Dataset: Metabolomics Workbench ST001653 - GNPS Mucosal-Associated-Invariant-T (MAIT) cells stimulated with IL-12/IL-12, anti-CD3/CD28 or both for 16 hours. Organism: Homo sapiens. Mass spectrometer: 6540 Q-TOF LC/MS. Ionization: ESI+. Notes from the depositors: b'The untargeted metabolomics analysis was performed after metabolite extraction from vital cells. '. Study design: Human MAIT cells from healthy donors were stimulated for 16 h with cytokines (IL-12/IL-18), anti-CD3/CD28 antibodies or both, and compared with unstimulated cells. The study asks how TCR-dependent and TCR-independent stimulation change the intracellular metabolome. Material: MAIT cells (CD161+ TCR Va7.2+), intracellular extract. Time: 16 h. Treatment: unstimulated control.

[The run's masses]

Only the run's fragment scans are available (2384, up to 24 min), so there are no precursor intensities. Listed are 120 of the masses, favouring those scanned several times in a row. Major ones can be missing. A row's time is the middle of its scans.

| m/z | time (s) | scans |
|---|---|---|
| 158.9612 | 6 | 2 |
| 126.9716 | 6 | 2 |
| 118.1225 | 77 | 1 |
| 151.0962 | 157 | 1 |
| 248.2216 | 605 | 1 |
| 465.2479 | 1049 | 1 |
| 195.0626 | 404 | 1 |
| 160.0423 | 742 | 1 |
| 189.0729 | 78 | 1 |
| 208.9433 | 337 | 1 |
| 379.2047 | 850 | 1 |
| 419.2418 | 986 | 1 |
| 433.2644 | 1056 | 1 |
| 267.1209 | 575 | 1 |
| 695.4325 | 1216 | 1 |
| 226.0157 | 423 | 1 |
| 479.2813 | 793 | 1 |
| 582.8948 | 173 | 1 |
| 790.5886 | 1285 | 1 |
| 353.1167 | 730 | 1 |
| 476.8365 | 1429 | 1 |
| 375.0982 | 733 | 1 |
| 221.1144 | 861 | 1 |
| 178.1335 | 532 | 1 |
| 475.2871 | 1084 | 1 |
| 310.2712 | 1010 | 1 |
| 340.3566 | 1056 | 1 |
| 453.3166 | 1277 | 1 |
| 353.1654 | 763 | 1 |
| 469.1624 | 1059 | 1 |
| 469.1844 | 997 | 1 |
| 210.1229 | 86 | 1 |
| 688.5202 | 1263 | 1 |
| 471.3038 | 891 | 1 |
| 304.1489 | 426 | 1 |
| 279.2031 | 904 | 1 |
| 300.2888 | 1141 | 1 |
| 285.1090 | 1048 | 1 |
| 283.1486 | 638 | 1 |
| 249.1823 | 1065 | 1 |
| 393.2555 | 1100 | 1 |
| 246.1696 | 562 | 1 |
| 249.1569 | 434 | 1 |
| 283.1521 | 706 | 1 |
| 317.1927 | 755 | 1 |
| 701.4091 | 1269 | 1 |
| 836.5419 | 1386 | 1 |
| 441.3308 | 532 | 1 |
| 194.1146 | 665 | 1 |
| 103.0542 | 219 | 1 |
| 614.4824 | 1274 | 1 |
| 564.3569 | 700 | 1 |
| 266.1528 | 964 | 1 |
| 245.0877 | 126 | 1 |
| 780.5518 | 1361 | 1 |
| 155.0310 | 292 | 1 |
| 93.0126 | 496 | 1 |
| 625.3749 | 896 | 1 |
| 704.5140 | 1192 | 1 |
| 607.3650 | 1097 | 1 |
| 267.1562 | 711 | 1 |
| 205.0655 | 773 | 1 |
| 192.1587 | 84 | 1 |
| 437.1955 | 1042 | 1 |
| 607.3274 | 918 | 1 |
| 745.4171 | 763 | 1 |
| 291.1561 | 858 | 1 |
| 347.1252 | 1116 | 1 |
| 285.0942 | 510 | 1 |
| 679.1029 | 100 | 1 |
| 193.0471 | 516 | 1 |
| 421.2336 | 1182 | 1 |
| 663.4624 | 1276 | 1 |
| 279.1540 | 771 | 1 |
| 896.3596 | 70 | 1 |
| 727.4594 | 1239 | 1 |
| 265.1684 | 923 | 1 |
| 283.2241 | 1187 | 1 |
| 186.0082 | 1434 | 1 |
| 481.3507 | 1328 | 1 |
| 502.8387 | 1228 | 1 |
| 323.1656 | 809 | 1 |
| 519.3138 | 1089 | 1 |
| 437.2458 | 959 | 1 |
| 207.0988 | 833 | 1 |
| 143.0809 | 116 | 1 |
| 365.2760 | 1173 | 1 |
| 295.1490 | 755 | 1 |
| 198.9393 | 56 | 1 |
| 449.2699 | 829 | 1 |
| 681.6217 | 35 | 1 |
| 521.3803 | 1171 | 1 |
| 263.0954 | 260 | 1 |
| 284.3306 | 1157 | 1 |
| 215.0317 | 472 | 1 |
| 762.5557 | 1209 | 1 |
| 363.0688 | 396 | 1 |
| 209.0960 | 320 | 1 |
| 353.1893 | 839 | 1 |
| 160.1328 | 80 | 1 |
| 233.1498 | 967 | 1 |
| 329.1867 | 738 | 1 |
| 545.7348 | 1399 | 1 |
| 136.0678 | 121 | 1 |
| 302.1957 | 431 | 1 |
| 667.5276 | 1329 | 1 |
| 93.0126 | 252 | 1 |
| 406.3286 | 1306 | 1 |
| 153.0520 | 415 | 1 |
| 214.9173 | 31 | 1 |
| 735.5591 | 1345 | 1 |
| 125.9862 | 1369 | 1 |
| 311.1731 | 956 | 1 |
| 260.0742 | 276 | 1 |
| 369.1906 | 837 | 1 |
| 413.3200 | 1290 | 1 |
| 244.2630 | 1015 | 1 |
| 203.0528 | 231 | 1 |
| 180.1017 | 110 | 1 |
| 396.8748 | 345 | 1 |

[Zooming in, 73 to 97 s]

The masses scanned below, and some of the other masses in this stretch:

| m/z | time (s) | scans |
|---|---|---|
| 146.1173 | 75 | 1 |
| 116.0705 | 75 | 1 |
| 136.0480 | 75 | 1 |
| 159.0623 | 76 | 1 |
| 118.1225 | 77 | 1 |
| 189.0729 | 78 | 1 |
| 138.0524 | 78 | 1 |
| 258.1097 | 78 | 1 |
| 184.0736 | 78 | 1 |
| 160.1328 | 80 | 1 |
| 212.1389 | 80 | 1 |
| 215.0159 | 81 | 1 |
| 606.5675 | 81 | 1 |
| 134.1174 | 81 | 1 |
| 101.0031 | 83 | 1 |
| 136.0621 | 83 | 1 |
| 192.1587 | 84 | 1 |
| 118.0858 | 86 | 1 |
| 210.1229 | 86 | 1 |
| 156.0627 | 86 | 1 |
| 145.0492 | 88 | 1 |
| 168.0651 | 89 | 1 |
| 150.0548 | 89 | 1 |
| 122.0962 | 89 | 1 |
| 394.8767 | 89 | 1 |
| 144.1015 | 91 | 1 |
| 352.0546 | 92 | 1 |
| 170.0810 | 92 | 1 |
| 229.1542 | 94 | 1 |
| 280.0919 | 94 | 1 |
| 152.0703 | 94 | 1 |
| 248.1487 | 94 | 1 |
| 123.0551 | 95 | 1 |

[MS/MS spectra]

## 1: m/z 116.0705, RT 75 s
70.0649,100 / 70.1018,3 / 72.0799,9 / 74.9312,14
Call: C5H10NO2+; most likely C5H9NO2 as [M+H]+. No structure assigned. (p = 0.89).
Fragment ions: 70.0649 = C4H8N+; 72.0799 = C4H10N+
Ranked candidates for C5H9NO2 [M+H]+: Proline, O=C(O)C1CCCN1 (0.26); Allylglycine, C=CCC(N)C(=O)O (0.06); none of these (0.68)

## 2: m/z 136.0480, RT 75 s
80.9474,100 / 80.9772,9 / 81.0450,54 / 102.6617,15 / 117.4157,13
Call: The ion is C4H7N3NaO+. Another ion of the same compound would help confirm this. Some main peaks are unassigned, so the spectrum may be mixed.

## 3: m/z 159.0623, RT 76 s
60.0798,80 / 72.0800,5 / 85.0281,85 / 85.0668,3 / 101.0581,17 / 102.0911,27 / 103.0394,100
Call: Best ion formula, uncertain: C5H12NaO4+. The call may need more than this one scan. (p = 0.59).
Fragment ions: 85.0281 = C4H5O2+; 103.0394 = C4H7O3+
Ranked candidates for C5H12O4 [M+Na]+: Pentaerythritol, OCC(CO)(CO)CO (0.12); 2-Methylerythritol, CC(O)(CO)C(O)CO (0.05); 5-Deoxyribitol, CC(O)C(O)C(O)CO (0.03); none of these (0.80)

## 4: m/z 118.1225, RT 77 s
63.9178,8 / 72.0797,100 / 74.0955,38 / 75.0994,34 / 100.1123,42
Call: C6H16NO+; most likely C6H15NO as [M+H]+. No structure assigned.

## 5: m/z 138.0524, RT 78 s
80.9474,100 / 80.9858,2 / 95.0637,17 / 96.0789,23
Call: Appears at about the same time as scan 1, and the two masses fit one molecule, C5H9NO2, as [M+H]+ there and [M+Na]+ here. So this ion is probably C5H9NNaO2+.

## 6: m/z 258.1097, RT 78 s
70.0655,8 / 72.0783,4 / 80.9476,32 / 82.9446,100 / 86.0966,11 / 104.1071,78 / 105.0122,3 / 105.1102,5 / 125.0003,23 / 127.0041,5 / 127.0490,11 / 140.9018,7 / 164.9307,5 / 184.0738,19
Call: The ion is C8H21NO6P+.

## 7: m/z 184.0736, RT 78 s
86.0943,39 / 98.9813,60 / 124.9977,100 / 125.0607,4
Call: The ion is C5H15NO4P+. This scan alone may not settle the call. Some main peaks are unassigned, so the spectrum may be mixed.

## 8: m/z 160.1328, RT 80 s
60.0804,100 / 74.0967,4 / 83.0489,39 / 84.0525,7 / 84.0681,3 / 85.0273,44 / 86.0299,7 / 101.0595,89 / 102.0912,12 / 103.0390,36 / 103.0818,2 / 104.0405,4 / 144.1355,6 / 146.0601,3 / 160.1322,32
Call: [M]+ of C8H18NO2; best candidate, uncertain: (2-hydroxy-4-oxopentyl)-trimethylazanium, CC(=O)CC(O)C[N+](C)(C)C. This scan alone may not settle the call. (p = 0.56).
Fragment ions: 60.0804 = C3H10N+; 74.0967 = C4H12N+; 83.0489 = C5H7O+; 85.0273 = C4H5O2+; 101.0595 = C5H9O2+; 102.0912 = C5H12NO+; 160.1322 = precursor
Ranked candidates for C8H18NO2 [M]+: (2-hydroxy-4-oxopentyl)-trimethylazanium, CC(=O)CC(O)C[N+](C)(C)C (0.56); none of these (0.44)

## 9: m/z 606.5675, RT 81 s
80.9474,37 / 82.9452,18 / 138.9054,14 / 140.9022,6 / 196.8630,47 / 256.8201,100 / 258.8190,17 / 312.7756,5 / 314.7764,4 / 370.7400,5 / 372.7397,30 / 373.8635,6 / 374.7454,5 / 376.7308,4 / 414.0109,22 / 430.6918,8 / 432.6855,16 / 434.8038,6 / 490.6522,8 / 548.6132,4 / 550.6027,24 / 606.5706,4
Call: Reads as inorganic or metal-containing ion. (p = 0.65)

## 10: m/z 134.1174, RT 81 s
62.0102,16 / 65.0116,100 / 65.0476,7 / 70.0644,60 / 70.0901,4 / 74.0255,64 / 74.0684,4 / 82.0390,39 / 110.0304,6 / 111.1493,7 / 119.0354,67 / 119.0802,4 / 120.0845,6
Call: C6H16NO2+; most likely C6H15NO2 as [M+H]+. No structure assigned. Some main peaks are unassigned, so the spectrum may be mixed.

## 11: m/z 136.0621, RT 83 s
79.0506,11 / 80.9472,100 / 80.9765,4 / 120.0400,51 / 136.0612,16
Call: Best ion formula, uncertain: C5H6N5+. This scan alone may not settle the call. Some main peaks are unassigned, so the spectrum may be mixed.

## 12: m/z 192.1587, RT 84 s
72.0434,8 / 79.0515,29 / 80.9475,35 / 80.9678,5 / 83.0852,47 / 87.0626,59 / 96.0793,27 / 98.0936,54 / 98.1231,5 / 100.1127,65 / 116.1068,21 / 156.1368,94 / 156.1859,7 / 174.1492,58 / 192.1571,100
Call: Mass differences fit H2O to 174.1492, 2 H2O to 156.1368. Fragments with one fitting formula: 174.1492 C9H20NO2+, 100.1127 C6H14N+.

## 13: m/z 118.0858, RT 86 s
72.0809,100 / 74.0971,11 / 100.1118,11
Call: The ion is C5H12NO2+. (p = 1.00). Likely class: Carboxylic acids and derivatives.
Fragment ions: 72.0809 = C4H10N+; 74.0971 = C4H12N+

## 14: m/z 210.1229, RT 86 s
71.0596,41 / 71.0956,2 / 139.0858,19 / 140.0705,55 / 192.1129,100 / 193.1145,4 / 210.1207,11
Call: C10H16N3O2+; most likely C10H15N3O2 as [M+H]+. No structure assigned. (p = 0.73).
Fragment ions: 71.0596 = C3H7N2+; 139.0858 = C7H11N2O+; 140.0705 = C7H10NO2+; 192.1129 = C10H14N3O+

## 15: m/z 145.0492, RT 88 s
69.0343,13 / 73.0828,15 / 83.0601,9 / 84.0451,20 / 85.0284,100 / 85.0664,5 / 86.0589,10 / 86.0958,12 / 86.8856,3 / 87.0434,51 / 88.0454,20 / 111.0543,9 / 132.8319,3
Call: Mass differences fit C2H4O2 to 85.0284. Fragments with one fitting formula: 87.0434 C4H7O2+, 85.0284 C4H5O2+, 84.0451 C4H6NO+, 69.0343 C4H5O+. Commonly read as 84.0451 (glutamate or glutamine fragment), though other structures fit.

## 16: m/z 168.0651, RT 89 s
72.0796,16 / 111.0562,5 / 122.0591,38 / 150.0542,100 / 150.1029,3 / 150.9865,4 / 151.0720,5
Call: C8H10NO3+; most likely C8H9NO3 as [M+H]+. No structure assigned. (p = 0.95). Likely class: Pyridines and derivatives.
Fragment ions: 122.0591 = C7H8NO+; 150.0542 = C8H8NO2+
Ranked candidates for C8H9NO3 [M+H]+: Pyridoxal, Cc1ncc(CO)c(C=O)c1O (0.14); none of these (0.86)

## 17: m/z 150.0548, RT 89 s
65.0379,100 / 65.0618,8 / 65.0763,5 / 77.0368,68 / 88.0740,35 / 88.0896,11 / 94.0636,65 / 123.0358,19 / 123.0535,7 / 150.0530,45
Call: The ion is C8H8NO2+. Some main peaks are unassigned, so the spectrum may be mixed.

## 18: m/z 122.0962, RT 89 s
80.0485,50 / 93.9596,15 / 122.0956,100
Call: C8H12N+; most likely C8H11N as [M+H]+. No structure assigned. This scan alone may not settle the call. (p = 0.83).
Fragment ions: 80.0485 = C5H6N+; 122.0956 = precursor
Ranked candidates: 1-propylpyridin-1-ium, CCC[n+]1ccccc1 as [M]+ (0.16); 3-propan-2-ylpyridine, CC(C)c1cccnc1 as [M+H]+ (0.03); none of these (0.81)

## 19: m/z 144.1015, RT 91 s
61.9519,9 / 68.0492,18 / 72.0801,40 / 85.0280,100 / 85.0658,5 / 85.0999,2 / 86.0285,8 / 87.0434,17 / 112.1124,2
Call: The ion is C7H14NO2+. (p = 0.99).
Fragment ions: 68.0492 = C4H6N+; 72.0801 = C4H10N+; 85.0280 = C4H5O2+; 87.0434 = C4H7O2+

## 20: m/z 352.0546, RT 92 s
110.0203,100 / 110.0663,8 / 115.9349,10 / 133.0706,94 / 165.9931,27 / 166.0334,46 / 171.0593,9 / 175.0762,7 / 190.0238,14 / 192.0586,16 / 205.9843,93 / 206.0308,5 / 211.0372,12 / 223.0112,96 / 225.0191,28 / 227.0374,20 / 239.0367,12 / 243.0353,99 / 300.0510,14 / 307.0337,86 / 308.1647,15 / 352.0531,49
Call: Precursor ion composition C15H12F2N3O3S+; no structure assigned.
Fragment ions: 205.9843 = C7H4F2O3S+•; 225.0191 = C8H7N3O3S+•; 243.0353 = C13H5F2N2O+; 307.0337 = C14H9F2N2O2S+; 352.0531 = precursor

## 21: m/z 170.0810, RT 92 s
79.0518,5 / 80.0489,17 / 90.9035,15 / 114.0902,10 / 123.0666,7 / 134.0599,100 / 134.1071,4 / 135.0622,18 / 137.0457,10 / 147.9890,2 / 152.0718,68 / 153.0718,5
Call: C8H12NO3+; most likely C8H11NO3 as [M+H]+. No structure assigned. This scan alone may not settle the call. (p = 0.93).
Fragment ions: 80.0489 = C5H6N+; 134.0599 = C8H8NO+
Ranked candidates for C8H11NO3 [M+H]+: pyridoxine, Cc1ncc(CO)c(CO)c1O (0.44); 5,6-bis(hydroxymethyl)-2-methylpyridin-3-ol, Cc1nc(CO)c(CO)cc1O (0.07); 2,5-bis(hydroxymethyl)-4-methylpyridin-3-ol, Cc1c(CO)cnc(CO)c1O (0.04); 3,5-bis(hydroxymethyl)-6-methyl-1H-pyridin-2-one, Cc1[nH]c(=O)c(CO)cc1CO (0.03); [4,5-bis(hydroxymethyl)-3-pyridinyl]methanol, OCc1cncc(CO)c1CO (0.03); none of these (0.39)

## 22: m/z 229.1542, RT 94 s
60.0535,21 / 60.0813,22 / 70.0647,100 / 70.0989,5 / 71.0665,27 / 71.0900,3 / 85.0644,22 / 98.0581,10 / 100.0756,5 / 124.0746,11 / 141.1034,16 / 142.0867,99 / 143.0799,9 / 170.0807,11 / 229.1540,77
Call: [M]+ of C11H21N2O3; best candidate, uncertain: Tmap, CC(C(=O)N1CCCC1C(=O)[O-])[N+](C)(C)C. (p = 0.65). Likely class: Carboxylic acids and derivatives. This scan alone may not settle the call.
Fragment ions: 60.0813 = C3H10N+; 70.0647 = C4H8N+; 85.0644 = C5H9O+; 100.0756 = C5H10NO+; 124.0746 = C7H10NO+; 142.0867 = C7H12NO2+; 170.0807 = C8H12NO3+; 229.1540 = precursor
Ranked candidates for C11H20N2O3 [M]+: Tmap, CC(C(=O)N1CCCC1C(=O)[O-])[N+](C)(C)C (0.65); none of these (0.35)

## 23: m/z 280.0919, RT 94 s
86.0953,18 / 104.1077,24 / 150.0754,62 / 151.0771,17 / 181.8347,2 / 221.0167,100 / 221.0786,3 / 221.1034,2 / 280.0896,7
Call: The ion is C8H20NNaO6P+.

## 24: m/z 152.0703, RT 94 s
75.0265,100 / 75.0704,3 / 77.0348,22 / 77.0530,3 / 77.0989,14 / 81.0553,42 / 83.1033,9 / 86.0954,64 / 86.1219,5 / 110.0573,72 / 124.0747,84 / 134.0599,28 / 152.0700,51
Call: C8H10NO2+; most likely C8H9NO2 as [M+H]+. No structure assigned. Some main peaks are unassigned, so the spectrum may be mixed.

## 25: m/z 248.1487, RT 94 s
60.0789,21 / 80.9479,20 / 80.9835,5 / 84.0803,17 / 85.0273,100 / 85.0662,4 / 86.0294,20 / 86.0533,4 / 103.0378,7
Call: Tentatively the lipid CAR 4:0;O (C11H21NO5, [M+H]+). This scan alone may not settle the call. (p = 0.52).
Fragment ions: 84.0803 = C5H10N+; 85.0273 = C4H5O2+

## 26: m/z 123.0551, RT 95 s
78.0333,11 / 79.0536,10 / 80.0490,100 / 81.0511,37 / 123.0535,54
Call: Mass differences fit HNCO to 80.0490, CH3NO to 78.0333. Fragments with one fitting formula: 80.0490 C5H6N+, 79.0536 C6H7+, 78.0333 C5H4N+.

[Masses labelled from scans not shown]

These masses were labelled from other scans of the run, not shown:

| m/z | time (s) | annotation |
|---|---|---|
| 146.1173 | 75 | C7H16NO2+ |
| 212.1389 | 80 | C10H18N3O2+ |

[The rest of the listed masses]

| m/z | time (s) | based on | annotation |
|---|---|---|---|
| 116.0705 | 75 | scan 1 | probably C5H9NO2 [M+H]+ |
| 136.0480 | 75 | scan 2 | probably C4H7N3NaO+ (the spectrum may be mixed) |
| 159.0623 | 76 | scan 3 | tentatively C5H12NaO4+ |
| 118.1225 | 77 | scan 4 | probably C6H15NO [M+H]+ |
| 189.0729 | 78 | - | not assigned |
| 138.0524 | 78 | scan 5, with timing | probably [M+Na]+ of the molecule that gives 116.0705 (C5H9NO2) |
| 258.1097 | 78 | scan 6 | probably C8H21NO6P+ |
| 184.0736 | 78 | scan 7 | probably C5H15NO4P+ (the spectrum may be mixed) |
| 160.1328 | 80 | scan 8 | tentatively (2-hydroxy-4-oxopentyl)-trimethylazanium, C8H18NO2 [M]+ |
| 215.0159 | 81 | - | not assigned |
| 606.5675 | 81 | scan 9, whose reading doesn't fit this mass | not assigned |
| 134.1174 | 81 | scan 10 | probably C6H15NO2 [M+H]+ (the spectrum may be mixed) |
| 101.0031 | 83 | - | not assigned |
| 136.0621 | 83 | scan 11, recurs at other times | tentatively C5H6N5+ (the spectrum may be mixed) (perhaps background, or a peak's tail) |
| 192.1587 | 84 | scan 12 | not assigned |
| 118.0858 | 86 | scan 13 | C5H12NO2+ |
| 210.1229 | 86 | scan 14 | probably C10H15N3O2 [M+H]+ |
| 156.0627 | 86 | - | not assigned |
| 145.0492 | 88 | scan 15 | not assigned |
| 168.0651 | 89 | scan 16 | probably C8H9NO3 [M+H]+ |
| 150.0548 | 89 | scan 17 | probably C8H8NO2+ (the spectrum may be mixed) |
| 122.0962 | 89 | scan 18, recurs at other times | probably C8H11N [M+H]+ (perhaps background, or a peak's tail) |
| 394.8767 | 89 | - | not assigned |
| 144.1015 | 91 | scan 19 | C7H14NO2+ |
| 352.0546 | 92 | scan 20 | C15H12F2N3O3S+ |
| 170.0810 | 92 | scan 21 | probably C8H11NO3 [M+H]+ |
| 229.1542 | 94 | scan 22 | tentatively Tmap, C11H21N2O3 [M]+ |
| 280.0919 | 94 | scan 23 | probably C8H20NNaO6P+ |
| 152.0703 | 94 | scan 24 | probably C8H9NO2 [M+H]+ (the spectrum may be mixed) |
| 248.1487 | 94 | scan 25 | tentatively CAR 4:0;O, C11H21NO5 [M+H]+ |
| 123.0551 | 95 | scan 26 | not assigned |

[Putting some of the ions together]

- At 75 s, 2 masses probably come from one molecule, C5H9NO2: 116.0705 [M+H]+ and 138.0524 [M+Na]+.